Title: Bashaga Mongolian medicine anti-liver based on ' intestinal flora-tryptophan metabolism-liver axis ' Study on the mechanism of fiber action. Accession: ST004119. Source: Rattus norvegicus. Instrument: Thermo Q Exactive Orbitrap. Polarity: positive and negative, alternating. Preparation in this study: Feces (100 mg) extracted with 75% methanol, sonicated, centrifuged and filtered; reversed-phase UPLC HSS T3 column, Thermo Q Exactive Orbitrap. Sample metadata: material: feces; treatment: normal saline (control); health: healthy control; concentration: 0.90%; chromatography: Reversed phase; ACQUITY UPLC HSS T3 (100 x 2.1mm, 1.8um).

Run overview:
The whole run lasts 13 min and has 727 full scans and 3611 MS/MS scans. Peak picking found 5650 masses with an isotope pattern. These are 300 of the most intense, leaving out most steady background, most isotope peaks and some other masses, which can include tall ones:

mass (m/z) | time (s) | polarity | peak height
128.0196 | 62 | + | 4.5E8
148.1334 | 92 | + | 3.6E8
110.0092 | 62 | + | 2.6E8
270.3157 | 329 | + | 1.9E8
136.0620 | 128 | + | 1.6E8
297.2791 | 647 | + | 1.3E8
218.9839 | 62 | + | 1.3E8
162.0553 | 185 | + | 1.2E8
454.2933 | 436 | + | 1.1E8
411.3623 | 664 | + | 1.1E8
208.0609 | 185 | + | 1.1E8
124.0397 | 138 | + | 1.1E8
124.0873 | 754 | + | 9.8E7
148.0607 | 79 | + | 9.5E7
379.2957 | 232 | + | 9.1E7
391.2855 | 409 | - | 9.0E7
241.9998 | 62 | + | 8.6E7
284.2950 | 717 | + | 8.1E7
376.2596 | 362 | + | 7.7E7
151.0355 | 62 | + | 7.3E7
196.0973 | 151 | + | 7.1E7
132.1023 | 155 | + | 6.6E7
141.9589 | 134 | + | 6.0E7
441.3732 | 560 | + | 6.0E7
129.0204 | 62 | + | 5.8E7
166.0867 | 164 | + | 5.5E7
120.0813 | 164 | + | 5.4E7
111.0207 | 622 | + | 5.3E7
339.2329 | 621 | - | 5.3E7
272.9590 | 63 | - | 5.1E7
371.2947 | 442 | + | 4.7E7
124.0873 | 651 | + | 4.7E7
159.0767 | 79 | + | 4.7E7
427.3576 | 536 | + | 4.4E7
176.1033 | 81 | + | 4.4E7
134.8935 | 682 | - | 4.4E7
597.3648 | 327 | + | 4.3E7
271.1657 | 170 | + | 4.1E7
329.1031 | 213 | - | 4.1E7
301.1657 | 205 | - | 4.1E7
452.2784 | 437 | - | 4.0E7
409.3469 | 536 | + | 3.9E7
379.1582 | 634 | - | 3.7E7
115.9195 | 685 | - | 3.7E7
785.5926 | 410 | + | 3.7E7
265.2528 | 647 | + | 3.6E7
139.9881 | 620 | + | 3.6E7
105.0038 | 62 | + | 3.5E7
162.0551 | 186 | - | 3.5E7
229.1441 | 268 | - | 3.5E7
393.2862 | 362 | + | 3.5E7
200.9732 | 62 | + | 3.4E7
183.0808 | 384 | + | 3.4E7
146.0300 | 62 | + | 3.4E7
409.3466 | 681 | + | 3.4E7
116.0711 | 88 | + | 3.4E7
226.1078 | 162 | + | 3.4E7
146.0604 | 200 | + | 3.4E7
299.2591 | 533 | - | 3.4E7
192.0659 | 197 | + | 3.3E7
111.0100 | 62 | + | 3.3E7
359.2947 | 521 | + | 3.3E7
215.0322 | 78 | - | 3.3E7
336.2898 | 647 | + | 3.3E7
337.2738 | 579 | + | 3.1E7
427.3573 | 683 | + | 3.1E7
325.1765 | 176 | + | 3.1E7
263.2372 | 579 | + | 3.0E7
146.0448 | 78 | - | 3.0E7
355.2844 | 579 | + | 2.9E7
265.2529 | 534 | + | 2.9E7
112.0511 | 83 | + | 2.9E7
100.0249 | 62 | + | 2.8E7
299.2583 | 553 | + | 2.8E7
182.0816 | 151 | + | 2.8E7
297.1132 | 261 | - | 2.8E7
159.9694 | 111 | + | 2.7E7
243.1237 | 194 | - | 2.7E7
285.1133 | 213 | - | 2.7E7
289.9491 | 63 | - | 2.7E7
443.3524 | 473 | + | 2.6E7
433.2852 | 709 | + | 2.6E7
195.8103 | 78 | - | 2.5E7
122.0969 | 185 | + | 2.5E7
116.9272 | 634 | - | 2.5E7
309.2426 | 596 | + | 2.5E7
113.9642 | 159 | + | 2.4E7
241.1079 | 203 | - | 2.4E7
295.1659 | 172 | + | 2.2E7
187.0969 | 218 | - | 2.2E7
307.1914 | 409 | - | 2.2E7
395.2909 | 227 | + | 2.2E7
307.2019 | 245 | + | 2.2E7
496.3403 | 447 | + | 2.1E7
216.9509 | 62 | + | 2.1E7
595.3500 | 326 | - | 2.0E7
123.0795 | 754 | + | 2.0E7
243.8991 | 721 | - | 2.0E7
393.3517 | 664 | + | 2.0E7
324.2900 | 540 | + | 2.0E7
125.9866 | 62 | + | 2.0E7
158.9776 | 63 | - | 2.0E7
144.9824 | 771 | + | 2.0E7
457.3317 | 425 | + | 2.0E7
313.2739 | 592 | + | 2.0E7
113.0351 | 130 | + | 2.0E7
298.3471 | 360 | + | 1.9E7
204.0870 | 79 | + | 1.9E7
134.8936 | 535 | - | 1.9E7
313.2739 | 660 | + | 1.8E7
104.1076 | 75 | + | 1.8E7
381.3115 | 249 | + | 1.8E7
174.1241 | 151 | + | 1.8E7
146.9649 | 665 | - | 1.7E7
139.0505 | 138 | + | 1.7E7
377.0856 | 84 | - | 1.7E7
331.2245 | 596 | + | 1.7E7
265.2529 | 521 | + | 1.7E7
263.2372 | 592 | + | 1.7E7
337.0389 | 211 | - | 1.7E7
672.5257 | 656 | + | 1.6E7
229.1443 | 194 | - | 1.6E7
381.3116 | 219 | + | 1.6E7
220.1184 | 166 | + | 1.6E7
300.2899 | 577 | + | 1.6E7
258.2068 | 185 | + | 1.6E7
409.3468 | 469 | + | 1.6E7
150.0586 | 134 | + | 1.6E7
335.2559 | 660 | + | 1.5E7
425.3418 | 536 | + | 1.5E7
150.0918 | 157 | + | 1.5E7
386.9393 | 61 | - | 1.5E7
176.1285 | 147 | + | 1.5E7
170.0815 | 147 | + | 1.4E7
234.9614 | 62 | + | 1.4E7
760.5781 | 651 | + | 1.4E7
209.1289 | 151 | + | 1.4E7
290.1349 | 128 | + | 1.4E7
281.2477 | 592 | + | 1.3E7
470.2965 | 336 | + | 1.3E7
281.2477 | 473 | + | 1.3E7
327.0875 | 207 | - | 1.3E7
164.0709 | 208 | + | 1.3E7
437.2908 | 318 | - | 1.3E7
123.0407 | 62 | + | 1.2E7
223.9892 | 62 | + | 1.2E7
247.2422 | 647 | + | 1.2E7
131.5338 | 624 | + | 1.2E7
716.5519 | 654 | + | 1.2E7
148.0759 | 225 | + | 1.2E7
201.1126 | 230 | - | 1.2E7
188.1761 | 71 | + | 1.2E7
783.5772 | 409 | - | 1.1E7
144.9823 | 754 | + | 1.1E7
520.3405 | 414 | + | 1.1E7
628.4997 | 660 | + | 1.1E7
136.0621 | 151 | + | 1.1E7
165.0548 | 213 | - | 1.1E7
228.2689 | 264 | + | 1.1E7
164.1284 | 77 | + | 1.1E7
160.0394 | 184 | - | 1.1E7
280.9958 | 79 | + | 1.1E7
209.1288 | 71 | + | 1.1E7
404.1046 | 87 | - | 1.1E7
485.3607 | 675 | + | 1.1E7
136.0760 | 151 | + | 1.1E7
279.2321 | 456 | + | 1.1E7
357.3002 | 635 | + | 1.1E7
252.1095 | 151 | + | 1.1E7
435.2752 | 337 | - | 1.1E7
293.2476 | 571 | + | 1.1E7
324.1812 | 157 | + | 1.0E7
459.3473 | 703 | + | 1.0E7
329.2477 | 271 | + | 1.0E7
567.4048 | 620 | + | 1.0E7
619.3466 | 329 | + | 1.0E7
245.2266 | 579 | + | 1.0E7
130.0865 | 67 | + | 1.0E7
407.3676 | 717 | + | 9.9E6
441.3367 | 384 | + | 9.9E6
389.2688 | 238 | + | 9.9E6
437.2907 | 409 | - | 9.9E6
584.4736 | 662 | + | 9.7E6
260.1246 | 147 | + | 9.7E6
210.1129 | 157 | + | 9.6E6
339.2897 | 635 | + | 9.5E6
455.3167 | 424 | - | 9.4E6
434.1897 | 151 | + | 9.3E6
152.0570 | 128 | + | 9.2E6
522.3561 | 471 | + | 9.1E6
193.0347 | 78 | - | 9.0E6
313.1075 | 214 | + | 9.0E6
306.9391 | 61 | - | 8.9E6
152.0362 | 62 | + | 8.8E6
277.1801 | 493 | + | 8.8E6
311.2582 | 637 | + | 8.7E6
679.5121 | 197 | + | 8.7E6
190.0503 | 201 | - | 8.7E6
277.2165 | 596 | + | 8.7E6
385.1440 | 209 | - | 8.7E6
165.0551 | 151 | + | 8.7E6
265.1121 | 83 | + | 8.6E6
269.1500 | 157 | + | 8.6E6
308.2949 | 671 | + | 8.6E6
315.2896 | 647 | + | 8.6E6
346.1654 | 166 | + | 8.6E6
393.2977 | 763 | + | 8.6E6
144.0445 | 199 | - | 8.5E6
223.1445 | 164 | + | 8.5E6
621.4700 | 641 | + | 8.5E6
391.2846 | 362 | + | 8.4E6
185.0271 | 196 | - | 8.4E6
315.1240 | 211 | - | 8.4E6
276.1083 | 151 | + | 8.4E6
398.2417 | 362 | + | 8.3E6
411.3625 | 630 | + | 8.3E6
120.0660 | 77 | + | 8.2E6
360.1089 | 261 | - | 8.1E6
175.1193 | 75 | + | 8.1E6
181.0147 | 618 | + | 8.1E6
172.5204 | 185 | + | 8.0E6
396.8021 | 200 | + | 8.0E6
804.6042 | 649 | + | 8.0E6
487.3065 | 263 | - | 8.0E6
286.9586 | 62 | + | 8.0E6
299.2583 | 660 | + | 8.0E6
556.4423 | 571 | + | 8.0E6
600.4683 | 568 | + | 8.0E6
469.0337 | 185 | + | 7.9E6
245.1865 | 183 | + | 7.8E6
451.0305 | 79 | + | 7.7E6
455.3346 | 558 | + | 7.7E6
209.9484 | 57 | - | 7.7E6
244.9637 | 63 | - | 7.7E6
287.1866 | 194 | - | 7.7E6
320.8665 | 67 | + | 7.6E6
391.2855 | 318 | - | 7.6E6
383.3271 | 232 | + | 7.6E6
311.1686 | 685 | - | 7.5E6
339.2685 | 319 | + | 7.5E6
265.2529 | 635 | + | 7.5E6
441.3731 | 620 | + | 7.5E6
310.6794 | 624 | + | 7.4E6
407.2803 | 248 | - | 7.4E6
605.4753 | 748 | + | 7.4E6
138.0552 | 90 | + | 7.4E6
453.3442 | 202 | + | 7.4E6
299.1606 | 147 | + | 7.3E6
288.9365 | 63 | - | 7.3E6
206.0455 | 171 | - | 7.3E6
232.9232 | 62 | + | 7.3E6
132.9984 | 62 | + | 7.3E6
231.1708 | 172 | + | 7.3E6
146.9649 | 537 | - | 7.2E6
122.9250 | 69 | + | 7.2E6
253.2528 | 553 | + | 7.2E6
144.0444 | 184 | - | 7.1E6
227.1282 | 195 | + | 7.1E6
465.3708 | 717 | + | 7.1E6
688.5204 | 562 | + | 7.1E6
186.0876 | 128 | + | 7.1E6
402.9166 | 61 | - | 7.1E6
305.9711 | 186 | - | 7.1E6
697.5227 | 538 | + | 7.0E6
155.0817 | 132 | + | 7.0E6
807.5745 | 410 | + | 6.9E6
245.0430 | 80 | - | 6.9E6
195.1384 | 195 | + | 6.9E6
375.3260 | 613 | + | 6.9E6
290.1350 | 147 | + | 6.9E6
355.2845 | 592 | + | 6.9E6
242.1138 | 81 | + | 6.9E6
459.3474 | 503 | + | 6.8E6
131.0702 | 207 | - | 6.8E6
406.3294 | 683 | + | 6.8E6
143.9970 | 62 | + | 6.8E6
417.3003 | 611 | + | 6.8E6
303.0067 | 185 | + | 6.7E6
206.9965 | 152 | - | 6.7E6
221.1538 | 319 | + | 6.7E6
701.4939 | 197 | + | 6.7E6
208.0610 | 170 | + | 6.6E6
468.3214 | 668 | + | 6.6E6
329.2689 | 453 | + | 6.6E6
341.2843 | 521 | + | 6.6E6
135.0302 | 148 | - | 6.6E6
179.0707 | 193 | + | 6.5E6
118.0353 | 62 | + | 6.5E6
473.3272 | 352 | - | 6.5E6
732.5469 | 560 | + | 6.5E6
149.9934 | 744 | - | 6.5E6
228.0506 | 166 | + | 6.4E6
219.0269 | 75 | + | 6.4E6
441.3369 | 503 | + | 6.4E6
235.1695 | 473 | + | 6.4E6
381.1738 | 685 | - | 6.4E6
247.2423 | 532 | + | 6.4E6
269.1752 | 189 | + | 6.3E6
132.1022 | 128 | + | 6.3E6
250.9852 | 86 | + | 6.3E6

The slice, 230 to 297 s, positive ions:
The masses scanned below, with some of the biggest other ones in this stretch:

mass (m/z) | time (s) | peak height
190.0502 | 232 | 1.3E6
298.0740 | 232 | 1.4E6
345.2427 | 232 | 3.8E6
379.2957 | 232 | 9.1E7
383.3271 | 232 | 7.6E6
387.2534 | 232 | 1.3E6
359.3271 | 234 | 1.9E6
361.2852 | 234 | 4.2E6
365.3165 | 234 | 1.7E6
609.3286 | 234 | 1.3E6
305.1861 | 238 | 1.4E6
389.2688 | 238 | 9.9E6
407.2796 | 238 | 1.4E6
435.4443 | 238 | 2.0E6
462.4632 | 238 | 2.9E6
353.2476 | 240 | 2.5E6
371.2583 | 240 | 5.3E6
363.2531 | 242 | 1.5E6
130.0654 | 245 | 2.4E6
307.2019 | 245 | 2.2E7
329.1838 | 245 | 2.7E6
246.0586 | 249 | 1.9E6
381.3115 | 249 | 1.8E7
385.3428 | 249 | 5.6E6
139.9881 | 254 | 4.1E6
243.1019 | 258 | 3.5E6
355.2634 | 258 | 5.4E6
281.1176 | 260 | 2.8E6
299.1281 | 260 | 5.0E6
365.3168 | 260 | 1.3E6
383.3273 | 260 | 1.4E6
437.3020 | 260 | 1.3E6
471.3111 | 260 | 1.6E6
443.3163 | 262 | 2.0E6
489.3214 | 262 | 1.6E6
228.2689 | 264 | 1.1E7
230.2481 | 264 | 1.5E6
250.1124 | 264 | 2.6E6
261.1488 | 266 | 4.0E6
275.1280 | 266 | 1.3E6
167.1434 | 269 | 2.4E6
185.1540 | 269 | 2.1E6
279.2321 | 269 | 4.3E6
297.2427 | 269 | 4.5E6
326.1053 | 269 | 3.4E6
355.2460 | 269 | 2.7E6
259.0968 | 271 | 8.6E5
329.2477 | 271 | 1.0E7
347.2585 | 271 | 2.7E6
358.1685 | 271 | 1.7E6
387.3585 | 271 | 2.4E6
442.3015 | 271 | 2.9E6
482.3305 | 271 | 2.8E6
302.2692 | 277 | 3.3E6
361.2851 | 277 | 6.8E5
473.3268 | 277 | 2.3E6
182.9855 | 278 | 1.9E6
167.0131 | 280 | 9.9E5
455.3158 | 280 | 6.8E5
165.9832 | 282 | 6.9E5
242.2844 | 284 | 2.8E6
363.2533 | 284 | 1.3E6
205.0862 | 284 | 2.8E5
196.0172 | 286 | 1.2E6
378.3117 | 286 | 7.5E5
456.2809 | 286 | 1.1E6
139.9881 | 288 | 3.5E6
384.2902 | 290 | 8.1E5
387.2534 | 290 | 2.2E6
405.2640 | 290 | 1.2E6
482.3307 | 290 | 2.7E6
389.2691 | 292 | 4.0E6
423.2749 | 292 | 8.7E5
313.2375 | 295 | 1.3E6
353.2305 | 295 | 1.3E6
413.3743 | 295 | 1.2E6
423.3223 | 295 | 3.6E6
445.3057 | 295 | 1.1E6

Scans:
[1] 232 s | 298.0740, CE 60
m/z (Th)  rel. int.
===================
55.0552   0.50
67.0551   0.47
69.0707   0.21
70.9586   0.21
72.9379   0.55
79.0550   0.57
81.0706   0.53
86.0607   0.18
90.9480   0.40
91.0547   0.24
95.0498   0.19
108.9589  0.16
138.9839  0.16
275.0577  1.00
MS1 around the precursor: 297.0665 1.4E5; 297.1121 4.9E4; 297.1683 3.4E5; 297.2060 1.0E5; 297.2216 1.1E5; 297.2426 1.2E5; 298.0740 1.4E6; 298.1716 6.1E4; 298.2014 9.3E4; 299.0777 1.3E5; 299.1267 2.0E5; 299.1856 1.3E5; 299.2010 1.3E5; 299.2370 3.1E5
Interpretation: Fragments with one fitting formula: 95.0498 C6H7O+, 91.0547 C7H7+, 86.0607 C4H8NO+, 81.0706 C6H9+, 79.0550 C6H7+, 69.0707 C5H9+, 67.0551 C5H7+. Often a marker: 91.0547 (benzyl or tropylium); isomers are possible.

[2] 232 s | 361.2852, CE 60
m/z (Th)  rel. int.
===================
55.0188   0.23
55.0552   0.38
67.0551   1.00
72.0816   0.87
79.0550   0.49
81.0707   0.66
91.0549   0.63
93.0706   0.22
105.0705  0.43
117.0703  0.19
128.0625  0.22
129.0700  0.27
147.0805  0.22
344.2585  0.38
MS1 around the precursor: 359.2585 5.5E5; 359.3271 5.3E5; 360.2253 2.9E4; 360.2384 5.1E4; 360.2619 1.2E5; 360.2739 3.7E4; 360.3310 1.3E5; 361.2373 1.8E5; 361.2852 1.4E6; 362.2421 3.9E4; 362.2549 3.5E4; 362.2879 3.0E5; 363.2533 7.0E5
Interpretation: Ion formula probably C22H37N2O2+.
Fragment ions: m/z 147.0805 C10H11O+ | m/z 129.0700 C10H9+ | m/z 128.0625 C10H8+• | m/z 117.0703 C9H9+ | m/z 105.0705 C8H9+ | m/z 93.0706 C7H9+ | m/z 91.0549 C7H7+ | m/z 81.0707 C6H9+ | m/z 79.0550 C6H7+ | m/z 72.0816 C4H10N+ | m/z 67.0551 C5H7+ | m/z 55.0552 C4H7+ | m/z 55.0188 C3H3O+

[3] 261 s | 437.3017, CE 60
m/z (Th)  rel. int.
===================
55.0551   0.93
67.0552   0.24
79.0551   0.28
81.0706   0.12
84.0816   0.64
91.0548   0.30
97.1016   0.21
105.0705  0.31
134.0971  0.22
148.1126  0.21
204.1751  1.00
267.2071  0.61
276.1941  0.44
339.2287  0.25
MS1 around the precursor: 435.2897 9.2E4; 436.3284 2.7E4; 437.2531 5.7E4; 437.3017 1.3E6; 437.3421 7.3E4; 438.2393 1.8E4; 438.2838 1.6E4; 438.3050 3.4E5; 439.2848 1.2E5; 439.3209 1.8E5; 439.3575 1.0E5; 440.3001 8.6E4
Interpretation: Likely formula C24H40N2O5 ([M+H]+, ion C24H41N2O5+).
Fragment ions: m/z 339.2287 C18H31N2O4+ (C6H10O lost) | m/z 204.1751 C14H22N+ | m/z 148.1126 C10H14N+ | m/z 134.0971 C9H12N+ | m/z 105.0705 C8H9+ | m/z 97.1016 C7H13+ | m/z 91.0548 C7H7+ | m/z 84.0816 C5H10N+ | m/z 81.0706 C6H9+ | m/z 79.0551 C6H7+ | m/z 67.0552 C5H7+ | m/z 55.0551 C4H7+

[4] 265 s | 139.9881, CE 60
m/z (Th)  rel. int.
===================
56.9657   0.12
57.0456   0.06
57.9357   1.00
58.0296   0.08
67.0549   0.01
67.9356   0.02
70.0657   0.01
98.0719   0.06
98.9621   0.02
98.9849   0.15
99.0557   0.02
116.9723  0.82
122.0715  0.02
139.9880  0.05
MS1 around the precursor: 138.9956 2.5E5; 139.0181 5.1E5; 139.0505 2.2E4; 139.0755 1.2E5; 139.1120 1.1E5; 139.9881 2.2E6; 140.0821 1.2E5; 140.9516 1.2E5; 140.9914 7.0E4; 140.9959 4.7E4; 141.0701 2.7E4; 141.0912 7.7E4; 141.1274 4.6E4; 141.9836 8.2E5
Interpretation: Reads as inorganic or metal-containing ion.

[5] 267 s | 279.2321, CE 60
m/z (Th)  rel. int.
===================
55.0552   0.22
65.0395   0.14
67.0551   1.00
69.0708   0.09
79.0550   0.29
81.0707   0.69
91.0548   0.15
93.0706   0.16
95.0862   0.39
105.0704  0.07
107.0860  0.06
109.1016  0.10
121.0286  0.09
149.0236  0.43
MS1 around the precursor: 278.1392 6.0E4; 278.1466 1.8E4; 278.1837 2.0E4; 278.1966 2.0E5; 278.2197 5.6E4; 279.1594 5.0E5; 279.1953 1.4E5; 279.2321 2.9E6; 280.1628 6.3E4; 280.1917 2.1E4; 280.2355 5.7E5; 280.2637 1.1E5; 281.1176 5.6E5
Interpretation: Tentatively the lipid FA 18:2;O (C18H32O3, [M+H-H2O]+).
Fragment ions: m/z 109.1016 C8H13+ (C10H18O2 lost) | m/z 107.0860 C8H11+ (C10H20O2 lost) | m/z 105.0704 C8H9+ (C10H22O2 lost) | m/z 95.0862 C7H11+ (C11H20O2 lost) | m/z 93.0706 C7H9+ (C11H22O2 lost) | m/z 91.0548 C7H7+ (C11H24O2 lost) | m/z 81.0707 C6H9+ (C12H22O2 lost) | m/z 79.0550 C6H7+ | m/z 69.0708 C5H9+ | m/z 67.0551 C5H7+ | m/z 65.0395 C5H5+ | m/z 55.0552 C4H7+

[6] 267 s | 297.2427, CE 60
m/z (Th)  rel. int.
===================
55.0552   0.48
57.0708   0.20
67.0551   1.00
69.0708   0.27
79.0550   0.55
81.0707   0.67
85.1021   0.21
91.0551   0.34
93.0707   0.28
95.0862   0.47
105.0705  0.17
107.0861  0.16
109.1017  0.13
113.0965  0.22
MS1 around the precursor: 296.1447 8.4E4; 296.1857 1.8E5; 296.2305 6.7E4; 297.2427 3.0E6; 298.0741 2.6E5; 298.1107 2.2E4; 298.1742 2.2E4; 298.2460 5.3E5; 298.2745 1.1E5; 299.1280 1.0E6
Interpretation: Tentatively the lipid FA 18:2;O (C18H32O3, [M+H]+).
Fragment ions: m/z 113.0965 C7H13O+ (C11H20O2 lost) | m/z 109.1017 C8H13+ (C10H20O3 lost) | m/z 107.0861 C8H11+ (C10H22O3 lost) | m/z 105.0705 C8H9+ | m/z 95.0862 C7H11+ | m/z 93.0707 C7H9+ | m/z 91.0551 C7H7+ | m/z 85.1021 C6H13+ | m/z 81.0707 C6H9+ | m/z 79.0550 C6H7+ | m/z 69.0708 C5H9+ | m/z 67.0551 C5H7+ | m/z 57.0708 C4H9+ | m/z 55.0552 C4H7+

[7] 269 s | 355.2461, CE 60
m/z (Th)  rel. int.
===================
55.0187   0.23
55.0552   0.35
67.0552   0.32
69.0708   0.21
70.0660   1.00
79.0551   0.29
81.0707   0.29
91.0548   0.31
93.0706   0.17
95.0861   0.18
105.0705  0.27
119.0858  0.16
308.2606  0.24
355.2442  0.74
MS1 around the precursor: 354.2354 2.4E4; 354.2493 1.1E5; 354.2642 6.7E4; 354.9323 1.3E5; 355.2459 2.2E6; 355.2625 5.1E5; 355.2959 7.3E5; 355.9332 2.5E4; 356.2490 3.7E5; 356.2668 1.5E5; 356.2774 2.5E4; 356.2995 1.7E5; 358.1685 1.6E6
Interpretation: Fragments with one fitting formula: 119.0858 C9H11+, 105.0705 C8H9+, 95.0861 C7H11+, 93.0706 C7H9+, 91.0548 C7H7+, 81.0707 C6H9+, 79.0551 C6H7+, 70.0660 C4H8N+, 69.0708 C5H9+, 55.0187 C3H3O+. Often a marker: 91.0548 (benzyl or tropylium), 70.0660 (proline immonium); isomers are possible.

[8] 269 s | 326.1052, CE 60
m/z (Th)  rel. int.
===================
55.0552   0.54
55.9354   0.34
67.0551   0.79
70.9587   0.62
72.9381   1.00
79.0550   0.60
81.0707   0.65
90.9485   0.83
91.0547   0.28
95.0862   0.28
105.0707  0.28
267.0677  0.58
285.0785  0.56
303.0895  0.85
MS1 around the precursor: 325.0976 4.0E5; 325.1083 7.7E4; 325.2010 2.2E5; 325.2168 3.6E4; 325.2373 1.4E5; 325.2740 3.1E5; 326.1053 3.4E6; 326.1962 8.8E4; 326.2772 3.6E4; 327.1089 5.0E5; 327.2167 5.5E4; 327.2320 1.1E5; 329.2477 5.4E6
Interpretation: Reads as iron adduct ion (FeC14H24NO4+).

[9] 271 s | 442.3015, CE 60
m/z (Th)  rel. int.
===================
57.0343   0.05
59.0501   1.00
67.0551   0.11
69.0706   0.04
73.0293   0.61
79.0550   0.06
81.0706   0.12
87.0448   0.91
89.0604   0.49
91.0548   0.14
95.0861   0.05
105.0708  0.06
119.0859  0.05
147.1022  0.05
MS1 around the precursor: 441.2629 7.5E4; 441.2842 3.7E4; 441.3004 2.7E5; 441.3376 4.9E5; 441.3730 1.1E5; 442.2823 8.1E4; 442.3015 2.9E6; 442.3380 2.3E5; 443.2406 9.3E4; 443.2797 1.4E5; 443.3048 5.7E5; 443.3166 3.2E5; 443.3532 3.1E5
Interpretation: Fragments with one fitting formula: 147.1022 C7H15O3+, 119.0859 C9H11+, 105.0708 C8H9+, 95.0861 C7H11+, 91.0548 C7H7+, 89.0604 C4H9O2+, 87.0448 C4H7O2+, 81.0706 C6H9+, 79.0550 C6H7+, 73.0293 C3H5O2+, 67.0551 C5H7+. Often a marker: 89.0604 (polyethylene glycol unit); isomers are possible.

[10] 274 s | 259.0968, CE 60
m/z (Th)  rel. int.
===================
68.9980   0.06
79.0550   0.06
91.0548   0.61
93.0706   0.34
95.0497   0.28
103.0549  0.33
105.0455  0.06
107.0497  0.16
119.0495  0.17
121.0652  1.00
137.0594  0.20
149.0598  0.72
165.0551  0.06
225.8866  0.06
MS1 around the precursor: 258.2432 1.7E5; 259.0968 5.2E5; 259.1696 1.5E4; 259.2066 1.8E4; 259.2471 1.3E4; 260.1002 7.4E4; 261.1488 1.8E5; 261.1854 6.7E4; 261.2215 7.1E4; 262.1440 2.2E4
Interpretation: Fragments with one fitting formula: 121.0652 C8H9O+, 107.0497 C7H7O+, 105.0455 C6H5N2+, 103.0549 C8H7+, 95.0497 C6H7O+, 93.0706 C7H9+, 91.0548 C7H7+, 79.0550 C6H7+. Often a marker: 91.0548 (benzyl or tropylium); isomers are possible.

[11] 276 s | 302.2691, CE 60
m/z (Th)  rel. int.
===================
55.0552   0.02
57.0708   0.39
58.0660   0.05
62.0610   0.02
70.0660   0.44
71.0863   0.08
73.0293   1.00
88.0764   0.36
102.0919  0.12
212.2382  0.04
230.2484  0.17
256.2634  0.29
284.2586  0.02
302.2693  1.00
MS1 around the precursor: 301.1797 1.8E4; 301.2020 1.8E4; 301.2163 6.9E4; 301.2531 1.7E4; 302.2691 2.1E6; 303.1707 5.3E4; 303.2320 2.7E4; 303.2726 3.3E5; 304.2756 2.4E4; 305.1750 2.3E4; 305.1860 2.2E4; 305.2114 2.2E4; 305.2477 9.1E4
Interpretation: Likely formula C17H35NO3 ([M+H]+, ion C17H36NO3+).
Fragment ions: m/z 302.2693 C17H36NO3+ (precursor) | m/z 230.2484 C14H32NO+ (C3H4O2 lost) | m/z 212.2382 C14H30N+ (C3H6O3 lost) | m/z 102.0919 C5H12NO+ | m/z 88.0764 C4H10NO+ | m/z 73.0293 C3H5O2+ | m/z 71.0863 C5H11+ | m/z 70.0660 C4H8N+ | m/z 58.0660 C3H8N+ | m/z 57.0708 C4H9+

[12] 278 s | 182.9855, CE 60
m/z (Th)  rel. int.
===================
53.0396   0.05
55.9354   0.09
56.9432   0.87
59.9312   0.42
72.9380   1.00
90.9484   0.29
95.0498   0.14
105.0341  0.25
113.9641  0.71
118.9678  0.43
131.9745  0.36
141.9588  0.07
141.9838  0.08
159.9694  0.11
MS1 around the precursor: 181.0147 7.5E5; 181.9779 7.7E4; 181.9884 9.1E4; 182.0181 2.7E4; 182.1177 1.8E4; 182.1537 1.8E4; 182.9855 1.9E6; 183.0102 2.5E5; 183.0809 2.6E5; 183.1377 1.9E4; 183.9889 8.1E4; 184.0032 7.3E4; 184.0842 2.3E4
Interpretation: Reads as inorganic or metal-containing ion.

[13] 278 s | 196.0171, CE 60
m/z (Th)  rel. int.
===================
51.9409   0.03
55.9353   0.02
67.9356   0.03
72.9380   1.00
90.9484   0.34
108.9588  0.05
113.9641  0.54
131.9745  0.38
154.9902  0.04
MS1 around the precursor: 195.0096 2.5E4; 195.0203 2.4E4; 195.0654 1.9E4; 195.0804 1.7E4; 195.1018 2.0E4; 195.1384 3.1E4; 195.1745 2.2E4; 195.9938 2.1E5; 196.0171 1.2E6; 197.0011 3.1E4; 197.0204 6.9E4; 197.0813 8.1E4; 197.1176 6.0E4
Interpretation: Reads as inorganic or metal-containing ion.

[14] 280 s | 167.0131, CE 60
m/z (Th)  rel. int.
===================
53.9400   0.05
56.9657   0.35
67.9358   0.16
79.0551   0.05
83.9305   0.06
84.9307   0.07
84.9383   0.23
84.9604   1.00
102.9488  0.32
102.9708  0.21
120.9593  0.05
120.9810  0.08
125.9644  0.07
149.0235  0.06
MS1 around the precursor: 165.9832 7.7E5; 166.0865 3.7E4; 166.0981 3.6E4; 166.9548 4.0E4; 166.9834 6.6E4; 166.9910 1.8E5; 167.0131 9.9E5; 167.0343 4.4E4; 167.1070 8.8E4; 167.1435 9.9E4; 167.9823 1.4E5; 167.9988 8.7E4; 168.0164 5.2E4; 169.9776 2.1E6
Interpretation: Reads as inorganic or metal-containing ion.

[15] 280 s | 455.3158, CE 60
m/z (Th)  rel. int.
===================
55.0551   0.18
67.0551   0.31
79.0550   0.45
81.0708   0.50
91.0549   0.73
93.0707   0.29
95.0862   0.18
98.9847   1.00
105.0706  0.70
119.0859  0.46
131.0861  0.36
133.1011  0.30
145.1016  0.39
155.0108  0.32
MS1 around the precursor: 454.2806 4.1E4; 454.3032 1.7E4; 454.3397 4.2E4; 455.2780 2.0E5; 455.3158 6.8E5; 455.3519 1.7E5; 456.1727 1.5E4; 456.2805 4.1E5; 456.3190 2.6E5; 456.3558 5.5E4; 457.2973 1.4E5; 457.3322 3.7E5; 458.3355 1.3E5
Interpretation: The ion is C29H43O4+.
Fragment ions: m/z 145.1016 C11H13+ | m/z 133.1011 C10H13+ | m/z 131.0861 C10H11+ | m/z 119.0859 C9H11+ | m/z 105.0706 C8H9+ | m/z 95.0862 C7H11+ | m/z 93.0707 C7H9+ | m/z 91.0549 C7H7+ | m/z 81.0708 C6H9+ | m/z 79.0550 C6H7+ | m/z 67.0551 C5H7+ | m/z 55.0551 C4H7+

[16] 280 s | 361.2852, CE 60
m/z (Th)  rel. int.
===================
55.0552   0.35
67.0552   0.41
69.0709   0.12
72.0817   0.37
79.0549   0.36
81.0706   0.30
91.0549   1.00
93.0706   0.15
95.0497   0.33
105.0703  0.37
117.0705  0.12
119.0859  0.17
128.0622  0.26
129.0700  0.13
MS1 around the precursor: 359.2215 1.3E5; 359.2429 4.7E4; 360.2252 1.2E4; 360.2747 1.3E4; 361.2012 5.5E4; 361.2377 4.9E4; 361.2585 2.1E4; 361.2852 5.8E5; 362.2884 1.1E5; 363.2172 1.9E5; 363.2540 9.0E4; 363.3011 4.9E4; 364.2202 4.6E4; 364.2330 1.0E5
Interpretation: Ion formula probably C22H37N2O2+. Another ion of the same compound would help confirm this.
Fragment ions: m/z 129.0700 C10H9+ | m/z 128.0622 C10H8+• | m/z 119.0859 C9H11+ | m/z 117.0705 C9H9+ | m/z 105.0703 C8H9+ | m/z 95.0497 C6H7O+ | m/z 93.0706 C7H9+ | m/z 91.0549 C7H7+ | m/z 81.0706 C6H9+ | m/z 79.0549 C6H7+ | m/z 72.0817 C4H10N+ | m/z 69.0709 C5H9+ | m/z 67.0552 C5H7+ | m/z 55.0552 C4H7+

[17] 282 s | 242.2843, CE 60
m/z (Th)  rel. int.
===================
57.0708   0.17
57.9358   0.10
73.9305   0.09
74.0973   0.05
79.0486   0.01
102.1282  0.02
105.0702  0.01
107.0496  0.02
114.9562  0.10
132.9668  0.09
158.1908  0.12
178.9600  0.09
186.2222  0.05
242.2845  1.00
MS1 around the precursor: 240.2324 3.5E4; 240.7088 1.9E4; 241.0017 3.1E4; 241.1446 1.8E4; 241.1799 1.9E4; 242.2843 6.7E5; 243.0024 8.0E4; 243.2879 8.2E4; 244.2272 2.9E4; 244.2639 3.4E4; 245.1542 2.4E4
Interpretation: The ion is C16H36N+.

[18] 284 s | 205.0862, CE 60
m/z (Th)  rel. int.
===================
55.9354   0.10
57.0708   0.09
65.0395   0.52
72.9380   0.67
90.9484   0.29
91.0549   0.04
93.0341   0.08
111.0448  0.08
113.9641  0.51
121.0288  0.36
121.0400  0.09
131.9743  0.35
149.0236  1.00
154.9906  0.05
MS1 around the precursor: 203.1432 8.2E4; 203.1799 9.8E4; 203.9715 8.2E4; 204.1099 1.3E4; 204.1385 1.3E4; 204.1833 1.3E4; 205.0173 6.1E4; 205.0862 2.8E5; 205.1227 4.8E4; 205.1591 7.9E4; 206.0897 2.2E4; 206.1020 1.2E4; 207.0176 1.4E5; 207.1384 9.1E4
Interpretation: [M+H-H2O]+ of C12H14O4; probably Monobutyl phthalate, CCCCOC(=O)c1ccccc1C(=O)O or a near isomer. Class: Benzene and substituted derivatives.
Candidates for C12H14O4 [M+H-H2O]+, with the chance of each: Monobutyl phthalate, CCCCOC(=O)c1ccccc1C(=O)O: 46% | none of these: 54%
Fragment ions: m/z 149.0236 C8H5O3+ (C4H8 lost) | m/z 121.0288 C7H5O2+ (C5H8O lost) | m/z 111.0448 C6H7O2+ (C6H6O lost) | m/z 93.0341 C6H5O+ (C6H8O2 lost) | m/z 65.0395 C5H5+ (C7H8O3 lost) | m/z 57.0708 C4H9+ (C8H4O3 lost)

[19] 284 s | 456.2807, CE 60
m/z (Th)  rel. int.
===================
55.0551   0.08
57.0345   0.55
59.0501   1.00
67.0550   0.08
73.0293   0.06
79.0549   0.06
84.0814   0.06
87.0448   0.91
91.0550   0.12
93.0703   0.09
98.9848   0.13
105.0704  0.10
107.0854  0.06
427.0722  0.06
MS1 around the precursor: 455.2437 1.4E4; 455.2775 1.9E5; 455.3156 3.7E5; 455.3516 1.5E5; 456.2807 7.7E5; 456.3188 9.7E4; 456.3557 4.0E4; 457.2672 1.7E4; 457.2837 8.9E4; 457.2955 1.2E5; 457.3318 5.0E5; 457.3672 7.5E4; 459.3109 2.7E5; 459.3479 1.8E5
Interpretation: Fragments with one fitting formula: 105.0704 C8H9+, 93.0703 C7H9+, 91.0550 C7H7+, 87.0448 C4H7O2+, 84.0814 C5H10N+, 79.0549 C6H7+, 73.0293 C3H5O2+, 67.0550 C5H7+, 55.0551 C4H7+.

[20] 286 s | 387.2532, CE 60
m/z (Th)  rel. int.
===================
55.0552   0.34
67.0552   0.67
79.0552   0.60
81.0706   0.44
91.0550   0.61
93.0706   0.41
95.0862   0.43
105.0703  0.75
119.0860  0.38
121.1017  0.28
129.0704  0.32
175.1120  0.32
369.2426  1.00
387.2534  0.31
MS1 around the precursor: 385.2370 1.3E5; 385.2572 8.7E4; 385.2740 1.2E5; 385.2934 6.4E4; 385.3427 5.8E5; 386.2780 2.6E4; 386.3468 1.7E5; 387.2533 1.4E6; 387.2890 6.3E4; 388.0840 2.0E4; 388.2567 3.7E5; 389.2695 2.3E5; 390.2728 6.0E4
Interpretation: The ion is C24H35O4+.
Fragment ions: m/z 387.2534 C24H35O4+ (precursor) | m/z 175.1120 C12H15O+ | m/z 129.0704 C10H9+ | m/z 121.1017 C9H13+ | m/z 119.0860 C9H11+ | m/z 105.0703 C8H9+ | m/z 95.0862 C7H11+ | m/z 93.0706 C7H9+ | m/z 91.0550 C7H7+ | m/z 81.0706 C6H9+ | m/z 79.0552 C6H7+ | m/z 67.0552 C5H7+ | m/z 55.0552 C4H7+

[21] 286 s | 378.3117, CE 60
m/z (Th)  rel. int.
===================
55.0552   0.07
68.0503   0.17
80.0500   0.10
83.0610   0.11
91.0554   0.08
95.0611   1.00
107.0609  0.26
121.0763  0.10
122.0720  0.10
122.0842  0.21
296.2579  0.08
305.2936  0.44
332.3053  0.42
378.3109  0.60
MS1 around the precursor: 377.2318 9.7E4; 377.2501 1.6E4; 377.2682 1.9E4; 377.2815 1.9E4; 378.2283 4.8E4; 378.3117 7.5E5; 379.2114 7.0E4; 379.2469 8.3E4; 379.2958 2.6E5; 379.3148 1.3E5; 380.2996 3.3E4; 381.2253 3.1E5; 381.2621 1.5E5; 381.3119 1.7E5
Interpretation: Fragments with one fitting formula: 122.0720 C6H8N3+, 121.0763 C7H9N2+, 107.0609 C6H7N2+, 95.0611 C5H7N2+, 83.0610 C4H7N2+, 80.0500 C5H6N+, 68.0503 C4H6N+.

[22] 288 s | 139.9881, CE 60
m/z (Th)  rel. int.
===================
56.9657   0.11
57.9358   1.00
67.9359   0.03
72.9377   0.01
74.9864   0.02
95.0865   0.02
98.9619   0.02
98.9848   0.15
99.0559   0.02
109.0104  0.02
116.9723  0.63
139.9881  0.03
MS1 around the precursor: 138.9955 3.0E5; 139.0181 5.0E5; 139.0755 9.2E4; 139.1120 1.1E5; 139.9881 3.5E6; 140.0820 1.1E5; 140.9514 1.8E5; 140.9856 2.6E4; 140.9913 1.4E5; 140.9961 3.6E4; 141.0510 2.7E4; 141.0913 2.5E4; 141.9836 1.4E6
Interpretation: Reads as inorganic or metal-containing ion.

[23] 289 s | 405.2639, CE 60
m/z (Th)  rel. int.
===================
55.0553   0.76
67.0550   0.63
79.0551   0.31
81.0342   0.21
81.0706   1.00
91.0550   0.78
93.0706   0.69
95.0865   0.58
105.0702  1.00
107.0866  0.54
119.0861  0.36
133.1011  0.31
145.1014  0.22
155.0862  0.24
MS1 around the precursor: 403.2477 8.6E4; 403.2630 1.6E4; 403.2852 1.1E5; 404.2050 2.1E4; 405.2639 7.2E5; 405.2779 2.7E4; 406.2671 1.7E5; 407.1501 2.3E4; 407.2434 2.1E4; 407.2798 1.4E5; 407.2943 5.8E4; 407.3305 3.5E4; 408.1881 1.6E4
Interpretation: Likely formula C24H36O5 ([M+H]+, ion C24H37O5+).
Fragment ions: m/z 155.0862 C12H11+ | m/z 145.1014 C11H13+ | m/z 133.1011 C10H13+ | m/z 119.0861 C9H11+ | m/z 107.0866 C8H11+ | m/z 105.0702 C8H9+ | m/z 95.0865 C7H11+ | m/z 93.0706 C7H9+ | m/z 91.0550 C7H7+ | m/z 81.0706 C6H9+ | m/z 81.0342 C5H5O+ | m/z 79.0551 C6H7+ | m/z 67.0550 C5H7+ | m/z 55.0553 C4H7+

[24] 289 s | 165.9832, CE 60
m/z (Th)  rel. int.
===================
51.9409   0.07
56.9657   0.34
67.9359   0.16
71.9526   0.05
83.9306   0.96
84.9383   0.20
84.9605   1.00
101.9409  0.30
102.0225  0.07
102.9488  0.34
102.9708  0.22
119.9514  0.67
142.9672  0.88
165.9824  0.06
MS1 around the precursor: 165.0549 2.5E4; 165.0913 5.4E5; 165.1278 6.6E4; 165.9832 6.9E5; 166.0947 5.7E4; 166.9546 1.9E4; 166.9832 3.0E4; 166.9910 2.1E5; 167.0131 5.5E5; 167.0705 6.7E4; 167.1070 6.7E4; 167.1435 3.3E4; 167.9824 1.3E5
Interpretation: Reads as inorganic or metal-containing ion.

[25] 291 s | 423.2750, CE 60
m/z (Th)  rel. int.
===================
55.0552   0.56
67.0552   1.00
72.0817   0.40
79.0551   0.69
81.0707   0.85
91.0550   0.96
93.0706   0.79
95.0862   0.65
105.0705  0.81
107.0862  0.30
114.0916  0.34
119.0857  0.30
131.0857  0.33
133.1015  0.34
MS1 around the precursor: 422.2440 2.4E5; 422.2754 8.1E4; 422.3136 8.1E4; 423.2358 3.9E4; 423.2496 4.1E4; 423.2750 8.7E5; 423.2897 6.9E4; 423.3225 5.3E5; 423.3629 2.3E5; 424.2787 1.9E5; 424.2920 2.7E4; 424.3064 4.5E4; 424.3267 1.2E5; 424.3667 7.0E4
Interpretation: The ion is C24H39O6+.
Fragment ions: m/z 133.1015 C10H13+ | m/z 131.0857 C10H11+ | m/z 119.0857 C9H11+ | m/z 107.0862 C8H11+ | m/z 105.0705 C8H9+ | m/z 95.0862 C7H11+ | m/z 93.0706 C7H9+ | m/z 91.0550 C7H7+ | m/z 81.0707 C6H9+ | m/z 79.0551 C6H7+ | m/z 67.0552 C5H7+ | m/z 55.0552 C4H7+

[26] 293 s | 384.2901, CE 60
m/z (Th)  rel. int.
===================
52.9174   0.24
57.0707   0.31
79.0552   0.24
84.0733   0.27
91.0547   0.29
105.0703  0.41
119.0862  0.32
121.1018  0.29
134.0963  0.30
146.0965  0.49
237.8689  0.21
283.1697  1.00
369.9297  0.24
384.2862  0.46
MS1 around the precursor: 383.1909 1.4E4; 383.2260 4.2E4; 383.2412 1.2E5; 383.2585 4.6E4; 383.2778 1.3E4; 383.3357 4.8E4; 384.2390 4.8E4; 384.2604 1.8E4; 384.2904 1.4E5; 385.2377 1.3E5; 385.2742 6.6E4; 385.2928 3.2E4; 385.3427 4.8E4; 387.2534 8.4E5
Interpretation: Ion formula probably C25H38NO2+.
Fragment ions: m/z 146.0965 C10H12N+ | m/z 134.0963 C9H12N+ | m/z 121.1018 C9H13+ | m/z 119.0862 C9H11+ | m/z 105.0703 C8H9+ | m/z 91.0547 C7H7+ | m/z 79.0552 C6H7+ | m/z 57.0707 C4H9+

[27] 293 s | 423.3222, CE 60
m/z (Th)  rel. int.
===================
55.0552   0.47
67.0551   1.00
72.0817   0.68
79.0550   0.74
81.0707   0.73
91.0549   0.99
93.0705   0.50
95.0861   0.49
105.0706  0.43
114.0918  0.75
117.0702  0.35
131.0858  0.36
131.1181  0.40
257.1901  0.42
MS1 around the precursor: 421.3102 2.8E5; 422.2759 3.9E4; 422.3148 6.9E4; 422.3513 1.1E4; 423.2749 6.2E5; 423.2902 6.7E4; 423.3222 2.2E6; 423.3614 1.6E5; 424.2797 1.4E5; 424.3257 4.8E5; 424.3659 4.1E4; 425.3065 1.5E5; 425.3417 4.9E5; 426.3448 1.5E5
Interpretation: Ion formula probably C24H43N2O4+.
Fragment ions: m/z 131.1181 C6H15N2O+ | m/z 131.0858 C10H11+ | m/z 117.0702 C9H9+ | m/z 114.0918 C6H12NO+ | m/z 105.0706 C8H9+ | m/z 95.0861 C7H11+ | m/z 93.0705 C7H9+ | m/z 91.0549 C7H7+ | m/z 81.0707 C6H9+ | m/z 79.0550 C6H7+ | m/z 72.0817 C4H10N+ | m/z 67.0551 C5H7+ | m/z 55.0552 C4H7+

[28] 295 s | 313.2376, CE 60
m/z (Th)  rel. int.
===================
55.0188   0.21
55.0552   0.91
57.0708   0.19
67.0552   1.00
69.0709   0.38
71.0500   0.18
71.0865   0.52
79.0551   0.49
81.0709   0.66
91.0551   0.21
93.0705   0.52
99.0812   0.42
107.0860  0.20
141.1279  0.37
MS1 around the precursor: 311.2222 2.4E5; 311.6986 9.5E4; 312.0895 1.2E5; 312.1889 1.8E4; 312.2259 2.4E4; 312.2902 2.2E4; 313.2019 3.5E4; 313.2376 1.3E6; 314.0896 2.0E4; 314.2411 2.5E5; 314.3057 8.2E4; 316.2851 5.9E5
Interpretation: The ion is C18H33O4+.
Fragment ions: m/z 141.1279 C9H17O+ (C9H16O3 lost) | m/z 107.0860 C8H11+ | m/z 99.0812 C6H11O+ | m/z 93.0705 C7H9+ | m/z 91.0551 C7H7+ | m/z 81.0709 C6H9+ | m/z 79.0551 C6H7+ | m/z 71.0865 C5H11+ | m/z 71.0500 C4H7O+ | m/z 69.0709 C5H9+ | m/z 67.0552 C5H7+ | m/z 57.0708 C4H9+ | m/z 55.0552 C4H7+ | m/z 55.0188 C3H3O+

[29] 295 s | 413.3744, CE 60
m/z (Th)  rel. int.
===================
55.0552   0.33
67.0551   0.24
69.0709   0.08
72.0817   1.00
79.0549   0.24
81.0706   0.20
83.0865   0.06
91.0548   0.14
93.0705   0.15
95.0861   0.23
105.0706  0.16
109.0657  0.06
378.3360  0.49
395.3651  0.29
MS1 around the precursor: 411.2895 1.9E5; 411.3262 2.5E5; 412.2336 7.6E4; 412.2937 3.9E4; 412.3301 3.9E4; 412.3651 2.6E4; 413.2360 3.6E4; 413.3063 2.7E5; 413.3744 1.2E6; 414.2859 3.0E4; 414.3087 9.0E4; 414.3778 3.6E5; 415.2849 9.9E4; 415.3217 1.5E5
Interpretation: Likely formula C24H48N2O3 ([M+H]+, ion C24H49N2O3+).
Fragment ions: m/z 395.3651 C24H47N2O2+ (H2O lost) | m/z 109.0657 C7H9O+ | m/z 105.0706 C8H9+ | m/z 95.0861 C7H11+ | m/z 93.0705 C7H9+ | m/z 91.0548 C7H7+ | m/z 83.0865 C6H11+ | m/z 81.0706 C6H9+ | m/z 79.0549 C6H7+ | m/z 72.0817 C4H10N+ | m/z 69.0709 C5H9+ | m/z 67.0551 C5H7+ | m/z 55.0552 C4H7+

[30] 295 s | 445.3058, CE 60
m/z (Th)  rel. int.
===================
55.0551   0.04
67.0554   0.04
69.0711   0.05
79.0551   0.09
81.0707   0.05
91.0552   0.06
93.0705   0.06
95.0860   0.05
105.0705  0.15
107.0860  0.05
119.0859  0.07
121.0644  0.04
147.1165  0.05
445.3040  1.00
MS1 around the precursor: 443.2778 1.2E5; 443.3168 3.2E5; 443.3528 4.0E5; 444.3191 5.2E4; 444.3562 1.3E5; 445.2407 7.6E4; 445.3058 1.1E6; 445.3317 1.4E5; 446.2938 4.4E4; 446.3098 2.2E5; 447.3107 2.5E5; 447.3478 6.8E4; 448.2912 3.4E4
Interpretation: Fragments with one fitting formula: 119.0859 C9H11+, 107.0860 C8H11+, 105.0705 C8H9+, 95.0860 C7H11+, 93.0705 C7H9+, 91.0552 C7H7+, 81.0707 C6H9+, 79.0551 C6H7+, 55.0551 C4H7+. Often a marker: 91.0552 (benzyl or tropylium); isomers are possible.

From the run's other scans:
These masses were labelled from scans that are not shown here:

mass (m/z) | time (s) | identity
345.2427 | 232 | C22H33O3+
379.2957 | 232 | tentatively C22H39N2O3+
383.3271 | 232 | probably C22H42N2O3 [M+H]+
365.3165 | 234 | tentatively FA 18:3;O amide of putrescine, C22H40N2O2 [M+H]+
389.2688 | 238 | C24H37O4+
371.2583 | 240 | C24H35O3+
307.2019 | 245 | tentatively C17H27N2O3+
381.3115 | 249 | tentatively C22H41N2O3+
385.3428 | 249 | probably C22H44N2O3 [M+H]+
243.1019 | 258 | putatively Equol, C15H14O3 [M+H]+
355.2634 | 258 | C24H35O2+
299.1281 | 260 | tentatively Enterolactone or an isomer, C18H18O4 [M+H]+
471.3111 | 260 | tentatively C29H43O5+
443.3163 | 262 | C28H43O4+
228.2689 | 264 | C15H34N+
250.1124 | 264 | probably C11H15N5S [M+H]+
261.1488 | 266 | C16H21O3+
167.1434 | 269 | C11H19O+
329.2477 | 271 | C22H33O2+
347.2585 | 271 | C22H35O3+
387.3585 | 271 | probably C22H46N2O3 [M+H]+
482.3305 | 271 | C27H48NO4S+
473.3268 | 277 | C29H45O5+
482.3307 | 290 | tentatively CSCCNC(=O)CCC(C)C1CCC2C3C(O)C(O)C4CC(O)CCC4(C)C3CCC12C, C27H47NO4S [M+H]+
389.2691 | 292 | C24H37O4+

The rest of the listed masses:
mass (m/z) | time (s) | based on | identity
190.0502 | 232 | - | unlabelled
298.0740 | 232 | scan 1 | unlabelled
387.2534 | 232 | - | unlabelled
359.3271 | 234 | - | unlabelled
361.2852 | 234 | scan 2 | tentatively C22H37N2O2+
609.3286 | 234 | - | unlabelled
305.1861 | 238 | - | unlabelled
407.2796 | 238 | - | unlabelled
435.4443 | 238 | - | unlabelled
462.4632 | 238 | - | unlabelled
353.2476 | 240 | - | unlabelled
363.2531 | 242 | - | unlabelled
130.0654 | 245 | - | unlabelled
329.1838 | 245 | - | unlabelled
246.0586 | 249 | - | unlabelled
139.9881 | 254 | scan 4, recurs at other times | probably an inorganic or metal-containing ion (perhaps background, or a peak's tail)
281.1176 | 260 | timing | probably [M+H-H2O]+ of the molecule that gives 299.1281 (tentatively Enterolactone or an isomer)
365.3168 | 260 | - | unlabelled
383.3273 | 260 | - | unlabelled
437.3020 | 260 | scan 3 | probably C24H40N2O5 [M+H]+
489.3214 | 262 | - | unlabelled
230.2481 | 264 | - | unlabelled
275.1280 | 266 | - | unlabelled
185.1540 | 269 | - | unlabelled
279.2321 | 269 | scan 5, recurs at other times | tentatively FA 18:2;O, C18H32O3 [M+H-H2O]+ (perhaps background, or a peak's tail)
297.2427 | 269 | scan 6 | tentatively FA 18:2;O, C18H32O3 [M+H]+
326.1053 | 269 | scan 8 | probably an iron adduct ion
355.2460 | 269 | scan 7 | unlabelled
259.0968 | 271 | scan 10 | unlabelled
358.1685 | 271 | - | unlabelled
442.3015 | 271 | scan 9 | unlabelled
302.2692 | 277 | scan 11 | probably C17H35NO3 [M+H]+
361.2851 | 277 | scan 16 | tentatively C22H37N2O2+
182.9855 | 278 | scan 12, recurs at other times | probably an inorganic or metal-containing ion (perhaps background, or a peak's tail)
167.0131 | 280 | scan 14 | probably an inorganic or metal-containing ion
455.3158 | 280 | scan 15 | C29H43O4+
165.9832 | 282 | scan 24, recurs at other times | probably an inorganic or metal-containing ion (perhaps background, or a peak's tail)
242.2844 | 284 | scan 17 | probably C16H36N+
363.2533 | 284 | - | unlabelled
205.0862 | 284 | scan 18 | likely Monobutyl phthalate or an isomer, C12H14O4 [M+H-H2O]+, usually a lab contaminant
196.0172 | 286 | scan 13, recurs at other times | probably an inorganic or metal-containing ion (perhaps background, or a peak's tail)
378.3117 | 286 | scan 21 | unlabelled
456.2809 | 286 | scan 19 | unlabelled
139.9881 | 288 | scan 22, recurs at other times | probably an inorganic or metal-containing ion (perhaps background, or a peak's tail)
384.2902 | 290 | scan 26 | tentatively C25H38NO2+
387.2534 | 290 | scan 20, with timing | probably [M+H-2H2O]+ of the molecule that gives 423.2749 (C24H38O6)
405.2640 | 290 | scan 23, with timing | probably [M+H-H2O]+ of the molecule that gives 423.2749 (C24H38O6)
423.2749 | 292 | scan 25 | C24H39O6+, which with 405.2640 and 387.2534 fits [M+H]+ of C24H38O6
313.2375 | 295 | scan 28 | C18H33O4+
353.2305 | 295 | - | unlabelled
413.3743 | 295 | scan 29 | probably C24H48N2O3 [M+H]+
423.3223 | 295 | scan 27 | tentatively C24H43N2O4+
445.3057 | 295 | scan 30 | unlabelled

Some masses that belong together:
- At 260 s, 2 masses probably come from one molecule, tentatively Enterolactone or an isomer (C18H18O4): 299.1281 [M+H]+ and 281.1176 [M+H-H2O]+.
- At 292 s, 3 masses probably come from one molecule, C24H38O6: 423.2749 [M+H]+, 405.2640 [M+H-H2O]+ and 387.2534 [M+H-2H2O]+.